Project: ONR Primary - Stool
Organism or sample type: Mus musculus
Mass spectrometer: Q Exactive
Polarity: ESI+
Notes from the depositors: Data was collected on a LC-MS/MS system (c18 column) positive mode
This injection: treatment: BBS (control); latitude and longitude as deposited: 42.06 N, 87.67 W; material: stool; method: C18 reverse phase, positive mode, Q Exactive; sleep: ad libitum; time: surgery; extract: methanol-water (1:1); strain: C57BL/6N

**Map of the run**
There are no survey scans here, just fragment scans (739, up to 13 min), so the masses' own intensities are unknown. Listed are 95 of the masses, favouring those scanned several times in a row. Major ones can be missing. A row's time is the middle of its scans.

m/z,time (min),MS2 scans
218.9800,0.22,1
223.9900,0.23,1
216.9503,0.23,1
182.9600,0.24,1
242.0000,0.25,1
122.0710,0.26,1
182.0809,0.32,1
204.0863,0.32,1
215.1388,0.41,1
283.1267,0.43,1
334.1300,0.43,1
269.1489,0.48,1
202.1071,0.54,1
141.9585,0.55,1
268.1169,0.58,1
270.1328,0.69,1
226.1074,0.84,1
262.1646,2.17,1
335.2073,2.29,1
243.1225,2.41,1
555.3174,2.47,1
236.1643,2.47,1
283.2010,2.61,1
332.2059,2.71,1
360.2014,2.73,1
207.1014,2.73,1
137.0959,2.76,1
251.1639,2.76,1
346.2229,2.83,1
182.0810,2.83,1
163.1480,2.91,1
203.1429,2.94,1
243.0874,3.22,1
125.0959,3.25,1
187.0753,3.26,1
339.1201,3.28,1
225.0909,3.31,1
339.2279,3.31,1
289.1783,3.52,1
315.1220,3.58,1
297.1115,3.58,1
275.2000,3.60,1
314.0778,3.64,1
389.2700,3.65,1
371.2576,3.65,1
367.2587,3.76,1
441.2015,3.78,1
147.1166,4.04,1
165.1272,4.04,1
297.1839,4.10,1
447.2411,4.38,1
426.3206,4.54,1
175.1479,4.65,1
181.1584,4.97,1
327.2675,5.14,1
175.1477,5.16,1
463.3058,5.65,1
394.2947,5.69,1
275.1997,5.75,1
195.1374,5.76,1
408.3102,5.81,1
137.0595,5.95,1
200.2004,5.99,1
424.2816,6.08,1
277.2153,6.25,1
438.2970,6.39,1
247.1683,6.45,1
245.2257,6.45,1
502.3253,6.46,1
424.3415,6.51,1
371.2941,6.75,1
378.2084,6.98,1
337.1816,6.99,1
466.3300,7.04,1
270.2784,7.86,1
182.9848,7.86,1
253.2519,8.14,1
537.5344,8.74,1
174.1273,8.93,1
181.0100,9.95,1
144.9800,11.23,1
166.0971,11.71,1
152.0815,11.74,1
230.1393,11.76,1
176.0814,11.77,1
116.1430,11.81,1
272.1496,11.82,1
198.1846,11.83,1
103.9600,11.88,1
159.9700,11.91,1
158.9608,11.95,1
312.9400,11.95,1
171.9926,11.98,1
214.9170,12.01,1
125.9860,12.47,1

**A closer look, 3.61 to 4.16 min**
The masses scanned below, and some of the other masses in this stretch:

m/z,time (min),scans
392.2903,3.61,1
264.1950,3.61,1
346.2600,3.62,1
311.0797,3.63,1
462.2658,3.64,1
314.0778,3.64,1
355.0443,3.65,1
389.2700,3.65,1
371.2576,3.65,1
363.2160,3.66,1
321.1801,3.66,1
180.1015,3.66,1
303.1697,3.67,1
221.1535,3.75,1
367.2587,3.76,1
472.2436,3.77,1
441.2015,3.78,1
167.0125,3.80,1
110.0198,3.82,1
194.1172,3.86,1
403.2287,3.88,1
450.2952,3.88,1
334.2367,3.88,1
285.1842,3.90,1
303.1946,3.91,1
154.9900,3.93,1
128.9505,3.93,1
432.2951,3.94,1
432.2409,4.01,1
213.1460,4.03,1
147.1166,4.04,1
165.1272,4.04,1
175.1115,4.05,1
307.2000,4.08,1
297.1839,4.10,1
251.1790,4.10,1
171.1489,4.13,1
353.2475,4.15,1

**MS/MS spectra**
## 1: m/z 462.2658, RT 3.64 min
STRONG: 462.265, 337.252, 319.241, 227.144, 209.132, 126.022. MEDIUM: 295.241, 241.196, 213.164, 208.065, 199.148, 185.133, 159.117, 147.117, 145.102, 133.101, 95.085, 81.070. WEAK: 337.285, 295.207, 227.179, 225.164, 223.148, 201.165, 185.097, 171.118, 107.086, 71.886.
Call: Best ion formula, uncertain: C26H40NO4S+.
Peak assignments:
81.070 = C6H9+
95.085 = C7H11+
107.086 = C8H11+
126.022 = C2H8NO3S+
133.101 = C10H13+
145.102 = C11H13+
147.117 = C11H15+
159.117 = C12H15+
171.118 = C13H15+
185.133 = C14H17+
199.148 = C15H19+
208.065 = C7H14NO4S+
209.132 = C16H17+
213.164 = C16H21+
223.148 = C17H19+
225.164 = C17H21+
227.144 = C16H19O+
227.179 = C17H23+
241.196 = C18H25+
295.241 = C22H31+ (loss of C4H9NO4S)
319.241 = C24H31+
337.252 = C24H33O+ (loss of C2H7NO3S)
462.265 = C26H40NO4S+ precursor

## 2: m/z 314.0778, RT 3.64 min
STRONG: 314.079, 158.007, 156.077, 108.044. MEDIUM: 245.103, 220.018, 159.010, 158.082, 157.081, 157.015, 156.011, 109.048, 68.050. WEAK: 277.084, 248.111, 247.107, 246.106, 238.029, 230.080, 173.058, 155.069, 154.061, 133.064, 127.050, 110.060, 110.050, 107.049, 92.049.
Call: Small ions: 158.082 C7H12NO3+, 156.077 C6H10N3O2+, 108.044 C6H6NO+, 92.049 C6H6N+, 68.050 C4H6N+. No formula scored well. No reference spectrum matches.

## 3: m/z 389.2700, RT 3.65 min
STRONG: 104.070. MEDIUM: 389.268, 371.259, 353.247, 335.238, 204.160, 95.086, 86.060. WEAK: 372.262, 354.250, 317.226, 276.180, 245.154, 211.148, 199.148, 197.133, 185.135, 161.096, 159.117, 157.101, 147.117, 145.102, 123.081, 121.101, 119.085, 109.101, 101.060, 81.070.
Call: Neutral losses: 3 H2O to 335.238. Small ions: 104.070 C4H10NO2+, 95.086 C7H11+, 86.060 C4H8NO+. No formula scored well. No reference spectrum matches.

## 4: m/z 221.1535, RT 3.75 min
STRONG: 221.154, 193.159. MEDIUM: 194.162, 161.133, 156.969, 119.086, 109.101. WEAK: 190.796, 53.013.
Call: Best ion formula, uncertain: C14H21O2+.
Peak assignments:
109.101 = C8H13+ (loss of C6H8O2)
119.086 = C9H11+ (loss of C5H10O2)
161.133 = C12H17+ (loss of C2H4O2)
193.159 = C13H21O+ (loss of CO)
221.154 = C14H21O2+ precursor

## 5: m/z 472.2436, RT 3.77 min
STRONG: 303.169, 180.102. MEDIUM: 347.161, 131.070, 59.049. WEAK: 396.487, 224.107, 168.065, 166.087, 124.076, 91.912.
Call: Best ion formula, uncertain: C25H34N3O6+. Another ion of the same compound would help confirm this.
Peak assignments:
59.049 = C3H7O+
131.070 = C6H11O3+
180.102 = C10H14NO2+
347.161 = C18H23N2O5+ (loss of C7H11NO)

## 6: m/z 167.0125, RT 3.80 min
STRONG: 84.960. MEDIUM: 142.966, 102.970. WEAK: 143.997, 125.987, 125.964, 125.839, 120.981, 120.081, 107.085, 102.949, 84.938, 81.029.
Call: Reads as inorganic or metal-containing ion.

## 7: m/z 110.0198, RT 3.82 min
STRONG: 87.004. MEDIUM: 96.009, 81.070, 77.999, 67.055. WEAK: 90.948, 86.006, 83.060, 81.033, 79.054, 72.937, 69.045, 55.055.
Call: No formula scored well. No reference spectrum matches.

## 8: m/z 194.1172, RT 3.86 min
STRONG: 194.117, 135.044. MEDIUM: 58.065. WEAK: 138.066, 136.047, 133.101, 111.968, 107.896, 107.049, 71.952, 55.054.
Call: Tentatively (4-carboxyphenyl)methyl-trimethylazanium, C[N+](C)(C)Cc1ccc(C(=O)O)cc1 or a related isomer (C11H16NO2, [M]+).
Peak assignments:
58.065 = C3H8N+ (loss of C8H8O2)
107.049 = C7H7O+ (loss of C4H9NO)
135.044 = C8H7O2+ (loss of C3H9N)
194.117 = C11H16NO2+ precursor
Chance of each structure for C11H16NO2 [M]+:
(4-carboxyphenyl)methyl-trimethylazanium, C[N+](C)(C)Cc1ccc(C(=O)O)cc1: 0.50
(3-carboxyphenyl)methyl-trimethylazanium, C[N+](C)(C)Cc1cccc(C(=O)O)c1: 0.06
other: 0.44

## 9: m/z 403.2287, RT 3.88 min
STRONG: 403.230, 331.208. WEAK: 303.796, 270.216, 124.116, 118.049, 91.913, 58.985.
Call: Ion C18H36NaO8+, likely [M+Na]+ of C18H36O8; structure open. This scan alone may not settle the call.
Peak assignments:
331.208 = C15H32NaO6+ (loss of C3H4O2)
403.230 = C18H36NaO8+ precursor
Chance of each structure for C18H36O8 [M+Na]+:
CCC(C)COCCOCCOCCOCCOCCOCCC(=O)O: 0.27
CCCCCOCCOCCOCCOCCOCCOCCC(=O)O: 0.24
other: 0.49

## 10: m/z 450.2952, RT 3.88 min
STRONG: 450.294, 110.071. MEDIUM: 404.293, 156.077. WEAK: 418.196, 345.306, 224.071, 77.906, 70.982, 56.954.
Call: Ion C24H40N3O5+, likely [M+H]+ of C24H39N3O5; structure open. This scan alone may not settle the call.
Peak assignments:
110.071 = C5H8N3+
156.077 = C6H10N3O2+
224.071 = C14H10NO2+
450.294 = C24H40N3O5+ precursor

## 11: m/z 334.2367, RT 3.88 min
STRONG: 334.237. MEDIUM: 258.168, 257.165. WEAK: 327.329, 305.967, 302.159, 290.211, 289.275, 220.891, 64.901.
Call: Best ion formula, uncertain: C20H32NO3+. This scan alone may not settle the call.

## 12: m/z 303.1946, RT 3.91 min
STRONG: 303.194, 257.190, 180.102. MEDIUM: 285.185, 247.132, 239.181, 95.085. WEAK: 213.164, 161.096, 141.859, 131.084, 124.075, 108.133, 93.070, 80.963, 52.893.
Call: Best ion formula, uncertain: C19H27O3+.
Peak assignments:
93.070 = C7H9+
95.085 = C7H11+
131.084 = C10H11+ (loss of C9H16O3)
161.096 = C11H13O+ (loss of C8H14O2)
213.164 = C16H21+ (loss of C3H6O3)
247.132 = C15H19O3+ (loss of C4H8)
257.190 = C18H25O+ (loss of CH2O2)
285.185 = C19H25O2+ (loss of H2O)
303.194 = C19H27O3+ precursor
Chance of each structure for C19H26O3 [M+H]+:
CC12CCCC3(COC1=O)C1CCC4CC1(CCC23)CC4=O: 0.14
C=C1C2C3(C)CCCC2(COC3=O)C2CCC3CC12CC3O: 0.05
CC12CCCC3(OC1=O)C2CCC12CC(=O)C(CCC13C)C2: 0.05
other: 0.76

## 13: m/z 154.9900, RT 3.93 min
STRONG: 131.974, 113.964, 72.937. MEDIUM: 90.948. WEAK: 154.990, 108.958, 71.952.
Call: Reads as inorganic or metal-containing ion.

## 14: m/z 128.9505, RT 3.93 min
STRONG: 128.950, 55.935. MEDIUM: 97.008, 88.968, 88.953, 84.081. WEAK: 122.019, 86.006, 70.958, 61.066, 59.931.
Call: Reads as inorganic or metal-containing ion.

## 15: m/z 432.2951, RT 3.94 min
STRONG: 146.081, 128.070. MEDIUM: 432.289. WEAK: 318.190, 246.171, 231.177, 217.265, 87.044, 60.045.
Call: Best ion formula, uncertain: C22H42NO7+. This scan alone may not settle the call.
Peak assignments:
60.045 = C2H6NO+
87.044 = C4H7O2+
128.070 = C6H10NO2+
146.081 = C6H12NO3+
246.171 = C12H24NO4+ (loss of C10H18O3)
318.190 = C15H28NO6+ (loss of C7H14O)

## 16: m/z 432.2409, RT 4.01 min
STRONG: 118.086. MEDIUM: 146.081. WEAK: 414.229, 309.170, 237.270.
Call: Candidate ion formulas, none certain: C21H38NO6S+, score 0.87. If right, neutral C21H37NO6S, [M+H]+. Assuming C21H38NO6S+: peaks explained: 414.229 C21H36NO5S+, 309.170 C17H25O5+, 146.081 C6H12NO3+, 118.086 C5H12NO2+. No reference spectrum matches.

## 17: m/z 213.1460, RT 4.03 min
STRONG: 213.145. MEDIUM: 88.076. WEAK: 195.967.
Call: Reads as inorganic or metal-containing ion. This scan alone may not settle the call.

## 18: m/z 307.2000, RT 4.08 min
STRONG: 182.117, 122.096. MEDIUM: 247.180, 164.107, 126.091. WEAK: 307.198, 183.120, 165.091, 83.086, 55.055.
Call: Best ion formula, uncertain: C17H27N2O3+.
Peak assignments:
83.086 = C6H11+
122.096 = C8H12N+ (loss of C9H15NO3)
126.091 = C7H12NO+ (loss of C10H15NO2)
164.107 = C10H14NO+ (loss of C7H13NO2)
182.117 = C10H16NO2+ (loss of C7H11NO)
247.180 = C15H23N2O+ (loss of C2H4O2)

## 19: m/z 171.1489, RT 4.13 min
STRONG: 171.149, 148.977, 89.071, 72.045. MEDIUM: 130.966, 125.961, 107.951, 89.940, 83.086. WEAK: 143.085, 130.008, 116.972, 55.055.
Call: [M+H]+ of C9H18N2O; best candidate, uncertain: 3-Cyclohexyl-1,1-dimethylurea, CN(C)C(=O)NC1CCCCC1.
Peak assignments:
55.055 = C4H7+ (loss of C5H12N2O)
72.045 = C3H6NO+ (loss of C6H13N)
83.086 = C6H11+ (loss of C3H8N2O)
89.071 = C3H9N2O+ (loss of C6H10)
171.149 = C9H19N2O+ precursor
Chance of each structure for C9H18N2O [M+H]+:
3-Cyclohexyl-1,1-dimethylurea, CN(C)C(=O)NC1CCCCC1: 0.60
other: 0.40

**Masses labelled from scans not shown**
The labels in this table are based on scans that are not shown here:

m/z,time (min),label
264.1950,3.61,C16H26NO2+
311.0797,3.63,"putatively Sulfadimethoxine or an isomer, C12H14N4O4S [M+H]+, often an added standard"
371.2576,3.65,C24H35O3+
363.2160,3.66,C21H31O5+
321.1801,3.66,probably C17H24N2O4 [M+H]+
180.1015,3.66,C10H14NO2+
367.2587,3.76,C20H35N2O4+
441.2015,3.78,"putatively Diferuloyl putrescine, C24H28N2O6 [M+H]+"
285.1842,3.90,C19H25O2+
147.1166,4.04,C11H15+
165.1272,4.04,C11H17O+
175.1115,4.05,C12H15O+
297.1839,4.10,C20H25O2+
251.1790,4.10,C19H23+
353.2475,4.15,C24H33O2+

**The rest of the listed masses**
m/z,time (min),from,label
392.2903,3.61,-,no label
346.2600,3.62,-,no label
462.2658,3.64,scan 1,tentatively C26H40NO4S+
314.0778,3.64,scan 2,no label
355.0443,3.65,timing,"probably [M+2Na-H]+ of the molecule that gives 311.0797 (putatively Sulfadimethoxine or an isomer), often an added standard"
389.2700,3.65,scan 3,no label
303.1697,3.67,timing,probably [M+H-H2O]+ of the molecule that gives 321.1801 (C17H24N2O4)
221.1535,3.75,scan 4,tentatively C14H21O2+
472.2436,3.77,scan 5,tentatively C25H34N3O6+
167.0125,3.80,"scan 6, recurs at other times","probably an inorganic or metal-containing ion (perhaps background, or a peak's tail)"
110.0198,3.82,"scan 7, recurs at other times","no label (perhaps background, or a peak's tail)"
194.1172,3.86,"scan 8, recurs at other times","tentatively (4-carboxyphenyl)methyl-trimethylazanium or an isomer, C11H16NO2 [M]+, usually a lab contaminant (perhaps background, or a peak's tail)"
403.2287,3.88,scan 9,probably C18H36O8 [M+Na]+
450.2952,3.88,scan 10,probably C24H39N3O5 [M+H]+
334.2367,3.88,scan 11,tentatively C20H32NO3+
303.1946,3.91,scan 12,tentatively C19H27O3+
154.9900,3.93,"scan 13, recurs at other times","probably an inorganic or metal-containing ion (perhaps background, or a peak's tail)"
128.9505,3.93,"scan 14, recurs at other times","probably an inorganic or metal-containing ion (perhaps background, or a peak's tail)"
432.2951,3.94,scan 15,tentatively C22H42NO7+
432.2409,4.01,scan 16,no label
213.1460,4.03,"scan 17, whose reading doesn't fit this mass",no label
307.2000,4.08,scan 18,tentatively C17H27N2O3+
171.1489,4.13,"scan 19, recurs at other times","tentatively 3-Cyclohexyl-1,1-dimethylurea, C9H18N2O [M+H]+ (perhaps background, or a peak's tail)"

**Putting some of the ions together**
- At 3.63 min, 2 masses probably come from one molecule, putatively Sulfadimethoxine or an isomer (C12H14N4O4S), often an added standard: 311.0797 [M+H]+ and 355.0443 [M+2Na-H]+.
- At 3.66 min, 2 masses probably come from one molecule, C17H24N2O4: 321.1801 [M+H]+ and 303.1697 [M+H-H2O]+.